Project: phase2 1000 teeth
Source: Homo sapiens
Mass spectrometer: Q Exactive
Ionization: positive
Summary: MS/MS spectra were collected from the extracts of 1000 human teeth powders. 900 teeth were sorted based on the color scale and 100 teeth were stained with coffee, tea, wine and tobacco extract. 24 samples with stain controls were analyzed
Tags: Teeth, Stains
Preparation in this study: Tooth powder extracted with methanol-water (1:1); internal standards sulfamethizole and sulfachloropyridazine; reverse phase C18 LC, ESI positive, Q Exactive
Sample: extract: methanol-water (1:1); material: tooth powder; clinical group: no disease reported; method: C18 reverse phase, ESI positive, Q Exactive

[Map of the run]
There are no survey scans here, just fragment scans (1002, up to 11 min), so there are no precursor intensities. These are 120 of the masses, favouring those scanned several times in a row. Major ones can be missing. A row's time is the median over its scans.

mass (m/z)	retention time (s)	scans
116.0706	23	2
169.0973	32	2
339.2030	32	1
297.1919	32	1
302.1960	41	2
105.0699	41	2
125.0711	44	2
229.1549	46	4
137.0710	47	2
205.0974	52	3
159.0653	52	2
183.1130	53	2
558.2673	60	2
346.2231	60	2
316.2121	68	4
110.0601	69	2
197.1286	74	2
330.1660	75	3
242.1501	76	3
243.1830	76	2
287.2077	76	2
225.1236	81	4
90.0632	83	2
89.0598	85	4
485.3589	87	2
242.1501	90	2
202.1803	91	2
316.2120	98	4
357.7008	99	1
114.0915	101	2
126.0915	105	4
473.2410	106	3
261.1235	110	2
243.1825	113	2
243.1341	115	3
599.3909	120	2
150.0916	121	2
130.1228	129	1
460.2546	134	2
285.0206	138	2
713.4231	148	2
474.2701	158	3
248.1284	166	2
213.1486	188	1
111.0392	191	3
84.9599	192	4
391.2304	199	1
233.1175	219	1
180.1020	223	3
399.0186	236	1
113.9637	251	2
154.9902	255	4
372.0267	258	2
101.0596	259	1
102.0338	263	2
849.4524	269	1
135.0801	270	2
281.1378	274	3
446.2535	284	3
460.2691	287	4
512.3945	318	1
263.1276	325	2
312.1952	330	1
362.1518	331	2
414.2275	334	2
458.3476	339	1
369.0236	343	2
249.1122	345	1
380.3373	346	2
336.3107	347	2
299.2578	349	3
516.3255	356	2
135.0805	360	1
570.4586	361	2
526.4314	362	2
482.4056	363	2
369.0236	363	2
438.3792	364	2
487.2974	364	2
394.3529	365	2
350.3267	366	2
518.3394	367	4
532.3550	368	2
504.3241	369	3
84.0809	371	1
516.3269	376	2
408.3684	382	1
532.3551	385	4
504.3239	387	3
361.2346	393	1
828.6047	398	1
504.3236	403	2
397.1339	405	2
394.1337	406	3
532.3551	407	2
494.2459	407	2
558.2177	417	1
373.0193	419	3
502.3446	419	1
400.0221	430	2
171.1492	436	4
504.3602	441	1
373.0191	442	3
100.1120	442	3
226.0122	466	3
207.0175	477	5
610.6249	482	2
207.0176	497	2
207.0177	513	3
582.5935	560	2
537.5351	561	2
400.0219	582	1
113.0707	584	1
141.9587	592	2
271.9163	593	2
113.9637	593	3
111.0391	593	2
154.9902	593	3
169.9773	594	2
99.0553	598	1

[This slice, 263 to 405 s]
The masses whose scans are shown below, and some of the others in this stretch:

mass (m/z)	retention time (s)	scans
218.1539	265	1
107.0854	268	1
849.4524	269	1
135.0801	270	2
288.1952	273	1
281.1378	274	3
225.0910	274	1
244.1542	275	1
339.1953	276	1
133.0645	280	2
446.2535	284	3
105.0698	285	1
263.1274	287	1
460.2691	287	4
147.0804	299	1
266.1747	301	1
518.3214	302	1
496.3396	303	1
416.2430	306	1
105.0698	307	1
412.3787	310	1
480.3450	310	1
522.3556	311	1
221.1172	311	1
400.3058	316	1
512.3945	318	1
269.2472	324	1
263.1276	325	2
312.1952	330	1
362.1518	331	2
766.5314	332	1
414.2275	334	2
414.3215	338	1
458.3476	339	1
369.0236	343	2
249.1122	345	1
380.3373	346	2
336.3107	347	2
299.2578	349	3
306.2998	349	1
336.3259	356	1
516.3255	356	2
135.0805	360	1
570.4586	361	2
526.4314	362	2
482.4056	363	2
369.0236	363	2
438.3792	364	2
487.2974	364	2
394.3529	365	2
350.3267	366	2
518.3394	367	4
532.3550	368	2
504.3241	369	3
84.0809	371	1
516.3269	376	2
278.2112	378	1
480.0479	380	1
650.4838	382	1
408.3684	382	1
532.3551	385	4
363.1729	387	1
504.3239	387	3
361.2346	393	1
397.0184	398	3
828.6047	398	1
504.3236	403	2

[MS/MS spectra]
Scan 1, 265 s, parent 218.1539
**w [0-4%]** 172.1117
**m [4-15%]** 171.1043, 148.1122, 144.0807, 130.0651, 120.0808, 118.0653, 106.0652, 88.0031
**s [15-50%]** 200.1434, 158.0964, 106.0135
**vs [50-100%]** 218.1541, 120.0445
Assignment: The ion is C14H20NO+. Estimated probability 1.00.

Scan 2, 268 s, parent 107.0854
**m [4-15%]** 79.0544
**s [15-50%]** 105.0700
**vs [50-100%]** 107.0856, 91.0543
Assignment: The ion is C8H11+. Estimated probability 1.00.
Candidates for C8H12O [M+H-H2O]+, with the chance of each: 2,5-dimethylcyclohexa-2,4-dien-1-ol, CC1=CC=C(C)C(O)C1, p=7%; 1,5-dimethylcyclohexa-2,4-dien-1-ol, CC1=CC=CC(C)(O)C1, p=6%; 1,4-dimethylcyclohexa-2,4-dien-1-ol, CC1=CCC(C)(O)C=C1, p=5%; none of these, p=82%

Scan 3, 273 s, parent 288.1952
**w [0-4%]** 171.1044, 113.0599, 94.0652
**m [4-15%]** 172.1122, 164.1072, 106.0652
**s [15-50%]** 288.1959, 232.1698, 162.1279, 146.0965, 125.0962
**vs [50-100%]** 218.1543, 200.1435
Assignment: The ion is C18H26NO2+. Estimated probability 0.99.

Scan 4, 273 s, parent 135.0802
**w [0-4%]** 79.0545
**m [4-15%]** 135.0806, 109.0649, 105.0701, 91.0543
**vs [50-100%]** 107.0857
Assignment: The ion is C9H11O+. Estimated probability 1.00.

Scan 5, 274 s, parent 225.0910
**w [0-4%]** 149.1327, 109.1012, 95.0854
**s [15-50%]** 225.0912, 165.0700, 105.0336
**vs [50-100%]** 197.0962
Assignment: The ion is C15H13O2+. Estimated probability 1.00.

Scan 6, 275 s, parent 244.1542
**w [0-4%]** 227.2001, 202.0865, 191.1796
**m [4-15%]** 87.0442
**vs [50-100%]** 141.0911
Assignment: C12H22NO4+; most likely C12H18O4 as [M+NH4]+. No structure assigned. Estimated probability 0.99.
Candidates for C12H18O4 [M+NH4]+, with the chance of each: 1,3-Butyleneglycol dimethacrylate, C=C(C)C(=O)OCCC(C)OC(=O)C(=C)C, p=38%; Butane-1,4-diyl bis(2-methylprop-2-enoate), C=C(C)C(=O)OCCCCOC(=O)C(=C)C, p=17%; none of these, p=45%

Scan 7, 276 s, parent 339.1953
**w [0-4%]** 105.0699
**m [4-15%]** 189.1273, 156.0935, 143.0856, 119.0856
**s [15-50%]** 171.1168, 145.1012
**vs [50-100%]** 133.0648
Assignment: The ion is C22H27O3+. Estimated probability 1.00.

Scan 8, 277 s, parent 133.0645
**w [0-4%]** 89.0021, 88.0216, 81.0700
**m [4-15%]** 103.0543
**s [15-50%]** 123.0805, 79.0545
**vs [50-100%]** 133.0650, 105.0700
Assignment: The ion is C9H9O+. Estimated probability 1.00.

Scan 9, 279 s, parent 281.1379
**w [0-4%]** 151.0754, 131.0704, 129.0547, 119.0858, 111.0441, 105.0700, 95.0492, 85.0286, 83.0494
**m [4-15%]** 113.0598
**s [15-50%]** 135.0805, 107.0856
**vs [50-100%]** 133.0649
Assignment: The ion is C15H21O5+. Estimated probability 0.99.

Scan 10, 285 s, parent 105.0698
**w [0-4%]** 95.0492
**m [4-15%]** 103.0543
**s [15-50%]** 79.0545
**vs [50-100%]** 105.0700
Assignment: The ion is C8H9+. Estimated probability 1.00.

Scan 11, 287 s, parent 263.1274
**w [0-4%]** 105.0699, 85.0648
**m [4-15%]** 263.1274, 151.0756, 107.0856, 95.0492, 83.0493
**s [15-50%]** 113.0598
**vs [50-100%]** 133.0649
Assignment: The ion is C15H19O4+. Estimated probability 1.00. Likely class: Benzene and substituted derivatives.

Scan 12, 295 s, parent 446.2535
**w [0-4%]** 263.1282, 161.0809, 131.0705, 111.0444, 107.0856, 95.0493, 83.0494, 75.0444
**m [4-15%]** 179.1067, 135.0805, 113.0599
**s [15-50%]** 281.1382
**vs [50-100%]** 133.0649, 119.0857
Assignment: C25H36NO6+; most likely C25H32O6 as [M+NH4]+. No structure assigned. Estimated probability 0.94.
Candidates for C25H32O6 [M+NH4]+, with the chance of each: Cc1ccc(C2OC3COC(c4ccc(C(C)C)cc4)OC3C(C(O)CO)O2)cc1C, p=19%; Cc1ccc(C2OCC3OC(c4ccc(C(C)C)cc4)OC(C(O)CO)C3O2)cc1C, p=10%; Cc1ccc(C2OC(C(O)CO)C3OC(c4ccc(C)c(C)c4)OC(C)C3O2)cc1C, p=5%; none of these, p=66%

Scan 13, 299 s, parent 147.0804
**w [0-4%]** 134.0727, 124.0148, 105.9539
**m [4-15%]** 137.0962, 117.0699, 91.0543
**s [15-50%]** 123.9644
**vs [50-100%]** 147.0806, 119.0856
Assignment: The ion is C10H11O+. Estimated probability 1.00.

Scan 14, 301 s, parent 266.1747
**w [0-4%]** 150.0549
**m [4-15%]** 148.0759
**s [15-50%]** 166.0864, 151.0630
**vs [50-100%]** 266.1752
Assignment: C15H24NO3+; most likely C15H23NO3 as [M+H]+. No structure assigned. Estimated probability 1.00.
Candidates for C15H23NO3 [M+H]+, with the chance of each: 2-butoxyethyl 4-(dimethylamino)benzoate, CCCCOCCOC(=O)c1ccc(N(C)C)cc1, p=46%; 6-hydroxyhexyl 4-(dimethylamino)benzoate, CN(C)c1ccc(C(=O)OCCCCCCO)cc1, p=23%; none of these, p=31%

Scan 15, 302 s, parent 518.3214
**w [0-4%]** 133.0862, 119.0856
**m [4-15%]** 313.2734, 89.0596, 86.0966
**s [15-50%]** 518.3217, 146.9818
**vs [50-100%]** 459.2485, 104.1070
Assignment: LPC 16:0, C24H50NO7P, [M+Na]+ (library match).

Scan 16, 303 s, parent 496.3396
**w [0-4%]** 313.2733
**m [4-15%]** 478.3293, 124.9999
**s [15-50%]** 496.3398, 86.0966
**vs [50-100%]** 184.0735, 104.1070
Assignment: Appears at about the same time as scan 15, and the two masses fit one molecule, C24H50NO7P, as [M+Na]+ there and [M+H]+ here. Lipid: LPC 16:0 (C24H50NO7P, [M+H]+). Branching and the place of the chain on the backbone are not determined.

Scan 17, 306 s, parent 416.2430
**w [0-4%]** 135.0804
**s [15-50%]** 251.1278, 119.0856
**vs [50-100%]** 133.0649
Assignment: The ion is C24H34NO5+. Estimated probability 0.97.

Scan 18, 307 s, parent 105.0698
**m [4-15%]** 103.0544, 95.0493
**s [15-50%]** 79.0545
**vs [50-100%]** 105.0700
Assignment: The ion is C8H9+. Estimated probability 1.00.

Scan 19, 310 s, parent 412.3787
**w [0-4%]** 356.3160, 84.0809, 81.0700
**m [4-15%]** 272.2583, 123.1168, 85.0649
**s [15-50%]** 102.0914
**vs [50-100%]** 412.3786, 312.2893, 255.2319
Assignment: C25H50NO3+; most likely C25H49NO3 as [M+H]+. No structure assigned. Estimated probability 0.90.
Candidates for C25H49NO3 [M+H]+, with the chance of each: CCCCCCCCCCCCCC(=O)OCCN1C(C)(C)CC(O)CC1(C)C (in silico), p=18%; none of these, p=82%

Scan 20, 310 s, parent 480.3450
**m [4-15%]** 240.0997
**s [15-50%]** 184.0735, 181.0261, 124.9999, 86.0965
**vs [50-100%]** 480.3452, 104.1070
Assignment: The ion is C24H51NO6P+. Estimated probability 1.00. Likely class: Glycerophospholipids.

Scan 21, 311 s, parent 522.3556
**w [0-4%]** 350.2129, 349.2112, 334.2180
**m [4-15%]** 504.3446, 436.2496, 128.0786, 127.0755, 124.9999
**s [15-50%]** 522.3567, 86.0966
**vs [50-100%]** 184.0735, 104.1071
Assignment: lysophosphatidylcholine; LPC 18:1; C26H52NO7P; [M+H]+. The chain is known only by its carbons and double bonds.

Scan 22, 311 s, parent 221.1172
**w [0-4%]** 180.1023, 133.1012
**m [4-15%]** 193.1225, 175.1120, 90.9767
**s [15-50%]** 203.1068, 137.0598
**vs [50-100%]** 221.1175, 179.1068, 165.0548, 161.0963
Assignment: The ion is C13H17O3+. Estimated probability 1.00.

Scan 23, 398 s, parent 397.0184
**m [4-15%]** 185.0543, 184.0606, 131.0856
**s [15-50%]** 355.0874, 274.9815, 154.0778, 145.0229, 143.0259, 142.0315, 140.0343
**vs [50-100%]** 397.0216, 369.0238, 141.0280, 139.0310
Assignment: Mass differences fit CO to 369.0238. Fragments with one fitting formula: 140.0343 C6H6NO3+, 131.0856 C10H11+.

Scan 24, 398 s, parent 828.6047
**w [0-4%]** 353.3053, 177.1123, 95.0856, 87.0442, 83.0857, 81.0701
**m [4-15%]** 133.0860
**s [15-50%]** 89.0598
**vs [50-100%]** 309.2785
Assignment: Tentatively CCCCCCCCC=CCCCCCCCC(=O)OCCOCCOCCOCCOCCOCCOCCOCCOCCOCCOCCOCCO or a related isomer (C42H82O14, [M+NH4]+). Estimated probability 0.68.

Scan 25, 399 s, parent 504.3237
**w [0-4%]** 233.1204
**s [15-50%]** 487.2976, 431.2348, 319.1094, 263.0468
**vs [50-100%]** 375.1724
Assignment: Mass differences fit NH3 to 487.2976. [M+NH4]+ of C29H43O4P; best candidate, uncertain: CC(C)(C)c1cc2c(c(C(C)(C)C)c1)OP(=O)(O)Oc1c(cc(C(C)(C)C)cc1C(C)(C)C)C2. Estimated probability 0.63.
Candidates for C29H43O4P [M+NH4]+, with the chance of each: CC(C)(C)c1cc2c(c(C(C)(C)C)c1)OP(=O)(O)Oc1c(cc(C(C)(C)C)cc1C(C)(C)C)C2, p=63%; none of these, p=37%

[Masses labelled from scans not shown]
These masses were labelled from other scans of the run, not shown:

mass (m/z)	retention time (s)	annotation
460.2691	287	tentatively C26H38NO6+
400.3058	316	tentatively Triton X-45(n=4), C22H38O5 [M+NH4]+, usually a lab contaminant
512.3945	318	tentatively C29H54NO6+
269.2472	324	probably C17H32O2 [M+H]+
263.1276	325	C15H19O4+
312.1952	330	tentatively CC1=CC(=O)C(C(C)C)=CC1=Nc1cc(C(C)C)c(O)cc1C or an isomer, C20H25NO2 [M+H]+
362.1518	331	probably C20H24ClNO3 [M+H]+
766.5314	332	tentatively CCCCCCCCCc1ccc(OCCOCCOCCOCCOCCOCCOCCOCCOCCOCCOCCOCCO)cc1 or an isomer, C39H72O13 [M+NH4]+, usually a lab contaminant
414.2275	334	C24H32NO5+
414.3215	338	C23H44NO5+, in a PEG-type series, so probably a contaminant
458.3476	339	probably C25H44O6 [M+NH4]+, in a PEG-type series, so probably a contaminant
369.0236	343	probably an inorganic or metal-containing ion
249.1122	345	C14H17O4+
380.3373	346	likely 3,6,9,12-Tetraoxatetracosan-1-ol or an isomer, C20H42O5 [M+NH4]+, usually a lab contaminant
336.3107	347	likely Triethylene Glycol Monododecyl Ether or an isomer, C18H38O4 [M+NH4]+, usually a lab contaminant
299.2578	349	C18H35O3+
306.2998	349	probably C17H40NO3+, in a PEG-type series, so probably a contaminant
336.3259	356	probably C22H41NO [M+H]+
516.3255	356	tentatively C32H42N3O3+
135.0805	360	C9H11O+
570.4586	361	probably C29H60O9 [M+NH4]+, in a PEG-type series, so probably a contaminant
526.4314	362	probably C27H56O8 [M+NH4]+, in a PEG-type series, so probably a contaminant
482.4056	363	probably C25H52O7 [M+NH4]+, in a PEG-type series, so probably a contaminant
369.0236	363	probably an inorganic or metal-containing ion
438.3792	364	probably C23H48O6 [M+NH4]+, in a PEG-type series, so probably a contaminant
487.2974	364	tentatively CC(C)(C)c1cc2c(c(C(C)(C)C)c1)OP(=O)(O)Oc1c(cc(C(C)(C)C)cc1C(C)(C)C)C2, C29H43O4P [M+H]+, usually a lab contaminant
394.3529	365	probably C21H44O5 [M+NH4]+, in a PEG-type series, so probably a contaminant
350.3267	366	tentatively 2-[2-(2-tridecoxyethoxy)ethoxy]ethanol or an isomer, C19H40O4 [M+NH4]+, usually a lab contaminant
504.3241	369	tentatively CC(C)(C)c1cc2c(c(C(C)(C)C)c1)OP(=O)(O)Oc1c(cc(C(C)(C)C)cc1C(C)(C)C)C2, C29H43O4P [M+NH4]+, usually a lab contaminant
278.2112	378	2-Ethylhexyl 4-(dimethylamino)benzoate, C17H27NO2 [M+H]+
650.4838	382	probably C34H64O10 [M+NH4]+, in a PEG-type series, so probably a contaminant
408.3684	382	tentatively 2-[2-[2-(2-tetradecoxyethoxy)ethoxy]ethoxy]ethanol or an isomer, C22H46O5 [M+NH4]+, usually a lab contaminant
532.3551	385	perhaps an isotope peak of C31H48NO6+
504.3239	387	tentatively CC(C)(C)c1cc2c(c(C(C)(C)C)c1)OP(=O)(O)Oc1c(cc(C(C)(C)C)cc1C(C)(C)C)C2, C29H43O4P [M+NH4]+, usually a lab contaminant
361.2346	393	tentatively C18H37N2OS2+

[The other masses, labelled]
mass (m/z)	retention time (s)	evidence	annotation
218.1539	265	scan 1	C14H20NO+
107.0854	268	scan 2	C8H11+
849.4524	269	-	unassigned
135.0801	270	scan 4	C9H11O+
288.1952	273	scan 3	C18H26NO2+
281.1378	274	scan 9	C15H21O5+
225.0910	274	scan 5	C15H13O2+
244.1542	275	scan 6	probably C12H18O4 [M+NH4]+
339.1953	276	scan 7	C22H27O3+
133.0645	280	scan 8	C9H9O+
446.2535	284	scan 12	probably C25H32O6 [M+NH4]+
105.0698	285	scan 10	C8H9+
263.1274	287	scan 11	C15H19O4+
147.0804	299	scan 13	C10H11O+
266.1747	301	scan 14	probably C15H23NO3 [M+H]+
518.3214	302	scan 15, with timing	probably [M+Na]+ of the molecule that gives 496.3396 (LPC 16:0)
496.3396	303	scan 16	LPC 16:0, C24H50NO7P [M+H]+
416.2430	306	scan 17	C24H34NO5+
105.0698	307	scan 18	C8H9+
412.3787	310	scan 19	probably C25H49NO3 [M+H]+
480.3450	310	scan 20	C24H51NO6P+
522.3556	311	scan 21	LPC 18:1, C26H52NO7P [M+H]+
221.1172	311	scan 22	C13H17O3+
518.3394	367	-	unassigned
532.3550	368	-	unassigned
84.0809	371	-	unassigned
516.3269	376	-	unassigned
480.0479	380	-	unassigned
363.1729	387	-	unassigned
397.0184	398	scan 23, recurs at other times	unassigned (perhaps background, or a peak's tail)
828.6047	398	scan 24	tentatively CCCCCCCCC=CCCCCCCCC(=O)OCCOCCOCCOCCOCCOCCOCCOCCOCCOCCOCCOCCO or an isomer, C42H82O14 [M+NH4]+, usually a lab contaminant
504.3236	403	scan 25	tentatively CC(C)(C)c1cc2c(c(C(C)(C)C)c1)OP(=O)(O)Oc1c(cc(C(C)(C)C)cc1C(C)(C)C)C2, C29H43O4P [M+NH4]+, usually a lab contaminant

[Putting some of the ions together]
- At 303 s, 2 masses probably come from one molecule, LPC 16:0 (C24H50NO7P): 496.3396 [M+H]+ and 518.3214 [M+Na]+.